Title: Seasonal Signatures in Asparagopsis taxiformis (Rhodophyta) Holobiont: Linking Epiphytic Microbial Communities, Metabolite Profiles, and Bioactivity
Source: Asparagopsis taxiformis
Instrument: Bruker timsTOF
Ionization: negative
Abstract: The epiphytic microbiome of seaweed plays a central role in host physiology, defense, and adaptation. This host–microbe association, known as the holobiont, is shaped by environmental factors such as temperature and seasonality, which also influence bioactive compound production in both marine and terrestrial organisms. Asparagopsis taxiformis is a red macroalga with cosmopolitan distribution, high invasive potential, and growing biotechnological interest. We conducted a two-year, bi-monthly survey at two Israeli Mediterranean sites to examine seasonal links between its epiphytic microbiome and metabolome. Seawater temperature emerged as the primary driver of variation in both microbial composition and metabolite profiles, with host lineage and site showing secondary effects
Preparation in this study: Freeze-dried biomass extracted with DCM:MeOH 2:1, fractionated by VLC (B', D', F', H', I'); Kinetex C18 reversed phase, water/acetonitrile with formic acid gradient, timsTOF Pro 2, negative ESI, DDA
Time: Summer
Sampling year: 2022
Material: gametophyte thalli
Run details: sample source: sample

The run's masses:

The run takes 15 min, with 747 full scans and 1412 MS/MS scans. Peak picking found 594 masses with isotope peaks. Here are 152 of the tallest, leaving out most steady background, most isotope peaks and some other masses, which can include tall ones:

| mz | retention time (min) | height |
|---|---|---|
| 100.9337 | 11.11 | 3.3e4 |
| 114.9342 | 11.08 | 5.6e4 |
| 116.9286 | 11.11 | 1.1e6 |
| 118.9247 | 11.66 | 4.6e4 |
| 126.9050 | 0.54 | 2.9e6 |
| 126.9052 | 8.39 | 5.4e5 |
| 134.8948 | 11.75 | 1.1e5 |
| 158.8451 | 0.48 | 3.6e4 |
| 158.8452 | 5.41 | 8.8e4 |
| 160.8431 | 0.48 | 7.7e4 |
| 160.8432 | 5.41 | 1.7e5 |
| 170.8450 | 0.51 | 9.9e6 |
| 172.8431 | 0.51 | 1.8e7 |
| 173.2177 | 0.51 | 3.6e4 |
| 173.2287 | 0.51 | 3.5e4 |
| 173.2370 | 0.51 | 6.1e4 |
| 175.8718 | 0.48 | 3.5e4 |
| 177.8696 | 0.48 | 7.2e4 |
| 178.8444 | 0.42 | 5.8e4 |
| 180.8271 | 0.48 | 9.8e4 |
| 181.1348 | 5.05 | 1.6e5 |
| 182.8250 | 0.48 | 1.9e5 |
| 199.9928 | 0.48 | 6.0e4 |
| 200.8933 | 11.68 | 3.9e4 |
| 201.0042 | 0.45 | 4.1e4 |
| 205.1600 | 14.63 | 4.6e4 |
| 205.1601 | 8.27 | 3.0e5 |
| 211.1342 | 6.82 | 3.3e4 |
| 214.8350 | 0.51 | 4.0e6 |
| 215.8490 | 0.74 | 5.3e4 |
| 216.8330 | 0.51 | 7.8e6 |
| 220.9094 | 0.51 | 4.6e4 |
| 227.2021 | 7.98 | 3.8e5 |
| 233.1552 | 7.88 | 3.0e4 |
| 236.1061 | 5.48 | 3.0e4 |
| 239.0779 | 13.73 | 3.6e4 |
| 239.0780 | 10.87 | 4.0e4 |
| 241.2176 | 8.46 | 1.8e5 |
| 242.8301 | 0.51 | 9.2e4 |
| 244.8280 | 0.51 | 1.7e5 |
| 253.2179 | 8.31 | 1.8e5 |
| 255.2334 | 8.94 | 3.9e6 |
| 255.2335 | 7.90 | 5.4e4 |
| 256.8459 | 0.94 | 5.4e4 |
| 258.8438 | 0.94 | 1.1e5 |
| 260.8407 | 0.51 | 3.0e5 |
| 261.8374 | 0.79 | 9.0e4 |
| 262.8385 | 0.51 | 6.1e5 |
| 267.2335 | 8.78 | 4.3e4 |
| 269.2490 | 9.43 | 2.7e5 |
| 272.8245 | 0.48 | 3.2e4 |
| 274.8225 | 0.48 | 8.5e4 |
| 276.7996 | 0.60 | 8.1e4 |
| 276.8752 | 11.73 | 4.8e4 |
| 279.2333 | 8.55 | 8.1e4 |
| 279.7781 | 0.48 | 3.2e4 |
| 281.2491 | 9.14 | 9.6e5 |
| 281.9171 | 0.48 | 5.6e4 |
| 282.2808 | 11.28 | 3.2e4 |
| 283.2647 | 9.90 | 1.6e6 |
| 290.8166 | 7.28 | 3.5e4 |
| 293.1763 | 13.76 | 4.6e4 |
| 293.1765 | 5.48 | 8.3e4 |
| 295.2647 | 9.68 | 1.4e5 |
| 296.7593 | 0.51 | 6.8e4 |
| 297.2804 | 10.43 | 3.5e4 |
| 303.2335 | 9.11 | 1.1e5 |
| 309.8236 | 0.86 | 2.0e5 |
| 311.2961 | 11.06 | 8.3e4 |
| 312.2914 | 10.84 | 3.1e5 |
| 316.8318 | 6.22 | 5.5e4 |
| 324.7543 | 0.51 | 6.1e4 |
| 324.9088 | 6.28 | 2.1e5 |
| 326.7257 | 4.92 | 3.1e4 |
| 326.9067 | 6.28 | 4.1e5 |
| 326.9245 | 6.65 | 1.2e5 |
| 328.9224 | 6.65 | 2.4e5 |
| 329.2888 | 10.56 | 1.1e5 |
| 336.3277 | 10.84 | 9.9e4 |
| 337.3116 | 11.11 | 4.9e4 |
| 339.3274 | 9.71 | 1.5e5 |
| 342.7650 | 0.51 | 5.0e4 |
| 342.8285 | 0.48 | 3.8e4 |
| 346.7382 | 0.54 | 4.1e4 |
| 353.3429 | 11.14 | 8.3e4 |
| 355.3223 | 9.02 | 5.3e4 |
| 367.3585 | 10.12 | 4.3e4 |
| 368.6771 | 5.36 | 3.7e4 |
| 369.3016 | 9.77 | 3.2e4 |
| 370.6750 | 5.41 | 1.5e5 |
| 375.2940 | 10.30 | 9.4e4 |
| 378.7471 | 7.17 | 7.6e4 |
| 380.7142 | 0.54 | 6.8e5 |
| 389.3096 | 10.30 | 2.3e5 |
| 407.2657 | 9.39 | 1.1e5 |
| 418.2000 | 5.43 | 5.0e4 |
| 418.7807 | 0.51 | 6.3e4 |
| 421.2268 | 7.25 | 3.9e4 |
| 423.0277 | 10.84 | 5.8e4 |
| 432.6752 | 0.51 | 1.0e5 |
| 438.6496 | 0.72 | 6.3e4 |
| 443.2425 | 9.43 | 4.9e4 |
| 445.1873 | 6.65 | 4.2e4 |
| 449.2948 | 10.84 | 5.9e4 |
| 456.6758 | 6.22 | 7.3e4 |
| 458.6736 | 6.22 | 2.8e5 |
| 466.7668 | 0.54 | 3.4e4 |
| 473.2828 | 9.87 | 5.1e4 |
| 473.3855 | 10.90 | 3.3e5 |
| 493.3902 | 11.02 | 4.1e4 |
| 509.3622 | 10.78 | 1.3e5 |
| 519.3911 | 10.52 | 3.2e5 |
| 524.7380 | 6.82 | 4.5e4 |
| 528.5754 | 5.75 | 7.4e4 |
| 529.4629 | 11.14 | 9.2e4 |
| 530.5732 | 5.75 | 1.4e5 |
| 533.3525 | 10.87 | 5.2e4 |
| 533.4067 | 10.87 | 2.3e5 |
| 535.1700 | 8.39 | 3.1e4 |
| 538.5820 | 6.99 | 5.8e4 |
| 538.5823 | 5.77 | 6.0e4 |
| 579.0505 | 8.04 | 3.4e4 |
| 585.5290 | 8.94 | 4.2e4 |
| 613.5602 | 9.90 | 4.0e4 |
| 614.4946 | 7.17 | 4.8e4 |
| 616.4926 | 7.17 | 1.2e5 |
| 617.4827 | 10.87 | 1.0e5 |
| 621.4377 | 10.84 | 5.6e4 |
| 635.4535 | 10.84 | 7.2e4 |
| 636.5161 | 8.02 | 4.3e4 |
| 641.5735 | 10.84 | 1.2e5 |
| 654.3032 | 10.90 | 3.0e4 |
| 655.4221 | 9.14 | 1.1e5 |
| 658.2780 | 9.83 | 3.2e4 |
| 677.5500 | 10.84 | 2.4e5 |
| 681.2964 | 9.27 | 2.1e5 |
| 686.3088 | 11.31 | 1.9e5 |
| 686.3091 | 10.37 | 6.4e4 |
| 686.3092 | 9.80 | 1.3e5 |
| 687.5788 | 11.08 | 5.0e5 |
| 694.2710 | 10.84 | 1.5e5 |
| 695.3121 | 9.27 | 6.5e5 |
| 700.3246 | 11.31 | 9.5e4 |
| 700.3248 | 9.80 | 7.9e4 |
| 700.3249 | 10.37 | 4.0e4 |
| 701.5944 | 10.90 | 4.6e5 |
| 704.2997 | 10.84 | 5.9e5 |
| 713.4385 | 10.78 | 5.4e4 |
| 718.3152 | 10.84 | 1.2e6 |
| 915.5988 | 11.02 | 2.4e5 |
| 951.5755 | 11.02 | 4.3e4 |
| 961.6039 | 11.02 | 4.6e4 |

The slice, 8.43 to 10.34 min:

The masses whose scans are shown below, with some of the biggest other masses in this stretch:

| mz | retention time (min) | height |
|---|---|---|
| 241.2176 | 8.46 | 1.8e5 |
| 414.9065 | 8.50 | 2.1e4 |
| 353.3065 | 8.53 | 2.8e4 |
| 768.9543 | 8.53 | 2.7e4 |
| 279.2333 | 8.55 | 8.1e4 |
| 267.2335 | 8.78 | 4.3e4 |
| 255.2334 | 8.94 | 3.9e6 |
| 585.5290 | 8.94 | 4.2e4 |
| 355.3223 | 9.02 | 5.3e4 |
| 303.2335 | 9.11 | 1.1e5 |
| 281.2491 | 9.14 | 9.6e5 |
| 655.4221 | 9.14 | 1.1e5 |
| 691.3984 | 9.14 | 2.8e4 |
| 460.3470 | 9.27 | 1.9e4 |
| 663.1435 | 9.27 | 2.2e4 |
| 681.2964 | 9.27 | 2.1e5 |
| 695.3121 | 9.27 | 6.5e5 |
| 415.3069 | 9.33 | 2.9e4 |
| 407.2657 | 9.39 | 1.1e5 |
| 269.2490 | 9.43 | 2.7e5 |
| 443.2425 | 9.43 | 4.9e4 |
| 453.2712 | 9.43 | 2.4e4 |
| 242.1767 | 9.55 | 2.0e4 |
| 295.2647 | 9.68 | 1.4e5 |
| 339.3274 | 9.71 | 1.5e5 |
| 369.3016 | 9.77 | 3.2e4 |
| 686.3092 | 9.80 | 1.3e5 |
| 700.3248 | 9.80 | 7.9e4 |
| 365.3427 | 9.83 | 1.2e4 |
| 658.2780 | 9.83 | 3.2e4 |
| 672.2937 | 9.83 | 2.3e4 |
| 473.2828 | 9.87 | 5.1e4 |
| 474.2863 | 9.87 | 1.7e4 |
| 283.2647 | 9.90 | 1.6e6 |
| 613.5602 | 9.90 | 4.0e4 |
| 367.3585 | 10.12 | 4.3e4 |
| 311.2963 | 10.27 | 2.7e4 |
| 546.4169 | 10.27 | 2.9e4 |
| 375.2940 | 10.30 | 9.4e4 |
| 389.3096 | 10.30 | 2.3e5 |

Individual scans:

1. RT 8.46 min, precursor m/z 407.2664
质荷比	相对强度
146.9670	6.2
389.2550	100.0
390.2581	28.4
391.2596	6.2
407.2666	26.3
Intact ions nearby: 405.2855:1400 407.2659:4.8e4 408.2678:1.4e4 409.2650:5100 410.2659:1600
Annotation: Tentative composition C20H39O8-. This scan alone may not settle the call. Estimated probability 0.80.
Peak assignments:
389.2550 C20H37O7-
407.2666 precursor

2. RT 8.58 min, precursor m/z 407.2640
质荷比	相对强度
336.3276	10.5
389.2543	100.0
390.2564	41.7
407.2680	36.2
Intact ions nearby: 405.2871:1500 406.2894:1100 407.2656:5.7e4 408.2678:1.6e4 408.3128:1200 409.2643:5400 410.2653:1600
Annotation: Tentative composition C24H39O3S-. This scan alone may not settle the call.

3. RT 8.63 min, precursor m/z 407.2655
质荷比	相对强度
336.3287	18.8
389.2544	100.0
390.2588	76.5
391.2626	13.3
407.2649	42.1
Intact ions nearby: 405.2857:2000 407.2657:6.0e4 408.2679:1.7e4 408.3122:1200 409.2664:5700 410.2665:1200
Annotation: Tentative composition C20H39O8-. This scan alone may not settle the call.

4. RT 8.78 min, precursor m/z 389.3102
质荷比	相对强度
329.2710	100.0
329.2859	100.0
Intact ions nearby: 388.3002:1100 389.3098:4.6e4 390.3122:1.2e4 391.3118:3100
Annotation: Tentative composition C22H45O3S-. Another ion of the same compound would help confirm this.

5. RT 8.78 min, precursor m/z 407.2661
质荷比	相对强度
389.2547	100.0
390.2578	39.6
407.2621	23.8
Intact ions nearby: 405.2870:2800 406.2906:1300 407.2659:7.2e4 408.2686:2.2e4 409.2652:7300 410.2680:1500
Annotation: Tentative composition C20H39O8-. This scan alone may not settle the call. Estimated probability 0.82.
Peak assignments:
389.2547 C20H37O7-
407.2621 precursor

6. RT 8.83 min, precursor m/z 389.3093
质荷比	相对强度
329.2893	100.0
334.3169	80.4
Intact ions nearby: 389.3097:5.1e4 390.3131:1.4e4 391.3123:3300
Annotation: Tentative composition C22H45O3S-. Another ion of the same compound would help confirm this. Estimated probability 0.53.
Peak assignments:
329.2893 C20H41OS-

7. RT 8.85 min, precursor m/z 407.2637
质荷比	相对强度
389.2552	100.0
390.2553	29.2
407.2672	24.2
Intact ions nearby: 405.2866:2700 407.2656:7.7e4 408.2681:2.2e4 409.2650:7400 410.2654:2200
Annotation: Tentative composition C20H39O8-. This scan alone may not settle the call. Estimated probability 0.79.
Peak assignments:
389.2552 C20H37O7-
407.2672 precursor

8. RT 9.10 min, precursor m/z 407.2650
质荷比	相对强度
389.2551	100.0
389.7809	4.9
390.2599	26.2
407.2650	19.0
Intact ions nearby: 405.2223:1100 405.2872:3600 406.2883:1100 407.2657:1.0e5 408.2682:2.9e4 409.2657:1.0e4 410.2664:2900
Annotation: The ion is C20H39O8-. Estimated probability 0.93.
Peak assignments:
389.2551 C20H37O7-
407.2650 precursor

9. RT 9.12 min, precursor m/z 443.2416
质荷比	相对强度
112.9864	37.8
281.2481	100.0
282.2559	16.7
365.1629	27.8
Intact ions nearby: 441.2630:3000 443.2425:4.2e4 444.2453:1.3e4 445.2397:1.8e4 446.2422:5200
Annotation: This mass peaks at the same time as that of scan 1, and the two masses fit one molecule, C20H40O8, as [M-H]- there and [M+Cl]- here. The ion is then C20H40ClO8-.
Peak assignments:
281.2481 C18H33O2-

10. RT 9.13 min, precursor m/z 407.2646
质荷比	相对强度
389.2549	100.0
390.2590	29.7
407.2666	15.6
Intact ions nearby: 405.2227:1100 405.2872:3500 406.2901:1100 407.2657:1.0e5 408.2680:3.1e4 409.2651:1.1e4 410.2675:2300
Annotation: The ion is C20H39O8-. This scan alone may not settle the call. Estimated probability 0.91.
Peak assignments:
389.2549 C20H37O7-
407.2666 precursor

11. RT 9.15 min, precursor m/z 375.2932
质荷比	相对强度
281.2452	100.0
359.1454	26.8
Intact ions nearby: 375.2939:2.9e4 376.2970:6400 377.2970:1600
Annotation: Tentative composition C21H43O3S-. Another ion of the same compound would help confirm this. Some main peaks are unassigned, so the spectrum may be mixed.

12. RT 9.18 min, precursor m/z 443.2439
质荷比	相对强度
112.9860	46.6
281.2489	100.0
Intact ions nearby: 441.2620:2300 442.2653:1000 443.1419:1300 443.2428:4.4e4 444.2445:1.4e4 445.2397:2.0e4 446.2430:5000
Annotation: This mass peaks at the same time as that of scan 1, and the two masses fit one molecule, C20H40O8, as [M-H]- there and [M+Cl]- here. Going by this scan only: The ion is C26H35O6-. This scan alone may not settle the call.

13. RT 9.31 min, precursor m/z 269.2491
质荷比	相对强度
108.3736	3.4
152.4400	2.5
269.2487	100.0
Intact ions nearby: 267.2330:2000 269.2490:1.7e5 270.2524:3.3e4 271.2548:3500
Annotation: Tentative composition C17H33O2-. This scan alone may not settle the call.

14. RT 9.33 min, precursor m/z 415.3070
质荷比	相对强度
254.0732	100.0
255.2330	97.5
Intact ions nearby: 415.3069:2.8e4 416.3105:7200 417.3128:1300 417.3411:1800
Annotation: The ion is C23H43O6-. This scan alone may not settle the call. Some main peaks are unassigned, so the spectrum may be mixed.

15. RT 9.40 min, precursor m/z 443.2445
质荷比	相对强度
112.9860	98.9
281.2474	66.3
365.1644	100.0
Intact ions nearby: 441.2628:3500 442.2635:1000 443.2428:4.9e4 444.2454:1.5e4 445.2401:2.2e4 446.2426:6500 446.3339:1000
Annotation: This mass peaks at the same time as that of scan 1, and the two masses fit one molecule, C20H40O8, as [M-H]- there and [M+Cl]- here. Going by this scan only: The ion is C26H35O6-. This scan alone may not settle the call. Some main peaks are unassigned, so the spectrum may be mixed.

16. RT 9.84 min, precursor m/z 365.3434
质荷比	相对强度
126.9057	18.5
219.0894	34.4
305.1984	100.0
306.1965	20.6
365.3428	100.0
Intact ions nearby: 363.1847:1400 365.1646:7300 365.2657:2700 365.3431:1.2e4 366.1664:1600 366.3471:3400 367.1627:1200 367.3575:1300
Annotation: Tentative composition C24H45O2-. Some main peaks are unassigned, so the spectrum may be mixed.

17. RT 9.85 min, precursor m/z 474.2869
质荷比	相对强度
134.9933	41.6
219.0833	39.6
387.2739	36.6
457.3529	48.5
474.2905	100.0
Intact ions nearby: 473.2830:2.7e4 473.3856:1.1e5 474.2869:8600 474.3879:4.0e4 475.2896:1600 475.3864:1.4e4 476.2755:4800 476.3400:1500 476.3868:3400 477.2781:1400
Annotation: Tentative composition C27H40NO6-. The spectrum may be mixed.

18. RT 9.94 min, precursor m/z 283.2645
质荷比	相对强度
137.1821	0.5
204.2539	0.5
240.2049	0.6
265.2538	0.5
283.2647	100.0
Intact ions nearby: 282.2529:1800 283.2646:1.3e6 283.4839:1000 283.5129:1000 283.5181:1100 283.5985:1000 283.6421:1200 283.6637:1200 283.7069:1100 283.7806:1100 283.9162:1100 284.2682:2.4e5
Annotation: C18H35O2-; most likely C18H36O2 as [M-H]-. No structure assigned.

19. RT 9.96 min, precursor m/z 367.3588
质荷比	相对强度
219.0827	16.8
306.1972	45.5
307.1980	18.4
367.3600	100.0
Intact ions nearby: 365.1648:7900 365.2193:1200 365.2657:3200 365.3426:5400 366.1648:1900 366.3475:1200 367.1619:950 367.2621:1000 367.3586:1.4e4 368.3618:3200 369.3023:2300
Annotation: The ion is C24H47O2-.

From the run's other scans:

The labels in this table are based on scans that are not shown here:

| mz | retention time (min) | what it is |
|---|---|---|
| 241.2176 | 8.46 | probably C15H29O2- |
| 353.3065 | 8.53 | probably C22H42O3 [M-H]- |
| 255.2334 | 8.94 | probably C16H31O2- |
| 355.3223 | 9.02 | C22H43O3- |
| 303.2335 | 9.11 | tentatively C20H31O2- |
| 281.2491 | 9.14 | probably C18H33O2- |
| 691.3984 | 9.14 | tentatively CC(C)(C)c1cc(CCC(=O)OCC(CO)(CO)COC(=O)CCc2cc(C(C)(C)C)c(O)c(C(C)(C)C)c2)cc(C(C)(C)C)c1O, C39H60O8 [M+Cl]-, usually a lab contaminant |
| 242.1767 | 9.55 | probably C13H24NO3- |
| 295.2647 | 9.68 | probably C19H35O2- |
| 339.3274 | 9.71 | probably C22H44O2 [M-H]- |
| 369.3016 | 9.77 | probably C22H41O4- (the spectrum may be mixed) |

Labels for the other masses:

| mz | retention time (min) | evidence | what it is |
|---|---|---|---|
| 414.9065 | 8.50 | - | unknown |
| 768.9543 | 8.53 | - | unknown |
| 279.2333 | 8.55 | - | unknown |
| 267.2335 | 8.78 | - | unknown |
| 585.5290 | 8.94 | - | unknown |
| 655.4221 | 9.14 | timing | probably [M-H]- of the molecule that gives 691.3984 (C39H60O8), usually a lab contaminant |
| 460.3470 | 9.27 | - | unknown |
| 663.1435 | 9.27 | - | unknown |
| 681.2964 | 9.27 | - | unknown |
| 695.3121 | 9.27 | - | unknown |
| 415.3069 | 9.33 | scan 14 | probably C23H43O6- (the spectrum may be mixed) |
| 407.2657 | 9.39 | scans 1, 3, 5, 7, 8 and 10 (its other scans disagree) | tentatively C20H39O8-, which with 453.2712 and 443.2425 fits [M-H]- of C20H40O8 |
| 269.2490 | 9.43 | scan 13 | tentatively C17H33O2- |
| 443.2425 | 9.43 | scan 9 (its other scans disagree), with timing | probably [M+Cl]- of the molecule that gives 407.2657 (tentatively C20H40O8) |
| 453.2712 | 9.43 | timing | probably [M+HCOO]- of the molecule that gives 407.2657 (tentatively C20H40O8) |
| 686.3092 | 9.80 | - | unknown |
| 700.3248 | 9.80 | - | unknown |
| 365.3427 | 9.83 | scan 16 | tentatively C24H45O2- (the spectrum may be mixed) |
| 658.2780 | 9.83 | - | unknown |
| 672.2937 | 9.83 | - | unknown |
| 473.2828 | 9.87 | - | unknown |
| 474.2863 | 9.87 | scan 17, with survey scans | probably an isotope peak of 473.2828, and not the ion that its scan alone suggests |
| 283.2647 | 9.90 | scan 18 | probably C18H36O2 [M-H]- |
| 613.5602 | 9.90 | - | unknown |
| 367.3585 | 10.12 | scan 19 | probably C24H47O2- |
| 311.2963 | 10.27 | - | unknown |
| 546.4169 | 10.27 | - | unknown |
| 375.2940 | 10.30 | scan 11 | tentatively C21H43O3S- (the spectrum may be mixed) |
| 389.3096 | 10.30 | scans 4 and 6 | tentatively C22H45O3S- |

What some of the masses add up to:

- At 9.14 min, 2 masses probably come from one molecule, tentatively CC(C)(C)c1cc(CCC(=O)OCC(CO)(CO)COC(=O)CCc2cc(C(C)(C)C)c(O)c(C(C)(C)C)c2)cc(C(C)(C)C)c1O (C39H60O8), usually a lab contaminant: 691.3984 [M+Cl]- and 655.4221 [M-H]-.
- At 9.39 min, 3 masses probably come from one molecule, C20H40O8: 407.2657 [M-H]-, 453.2712 [M+HCOO]- and 443.2425 [M+Cl]-.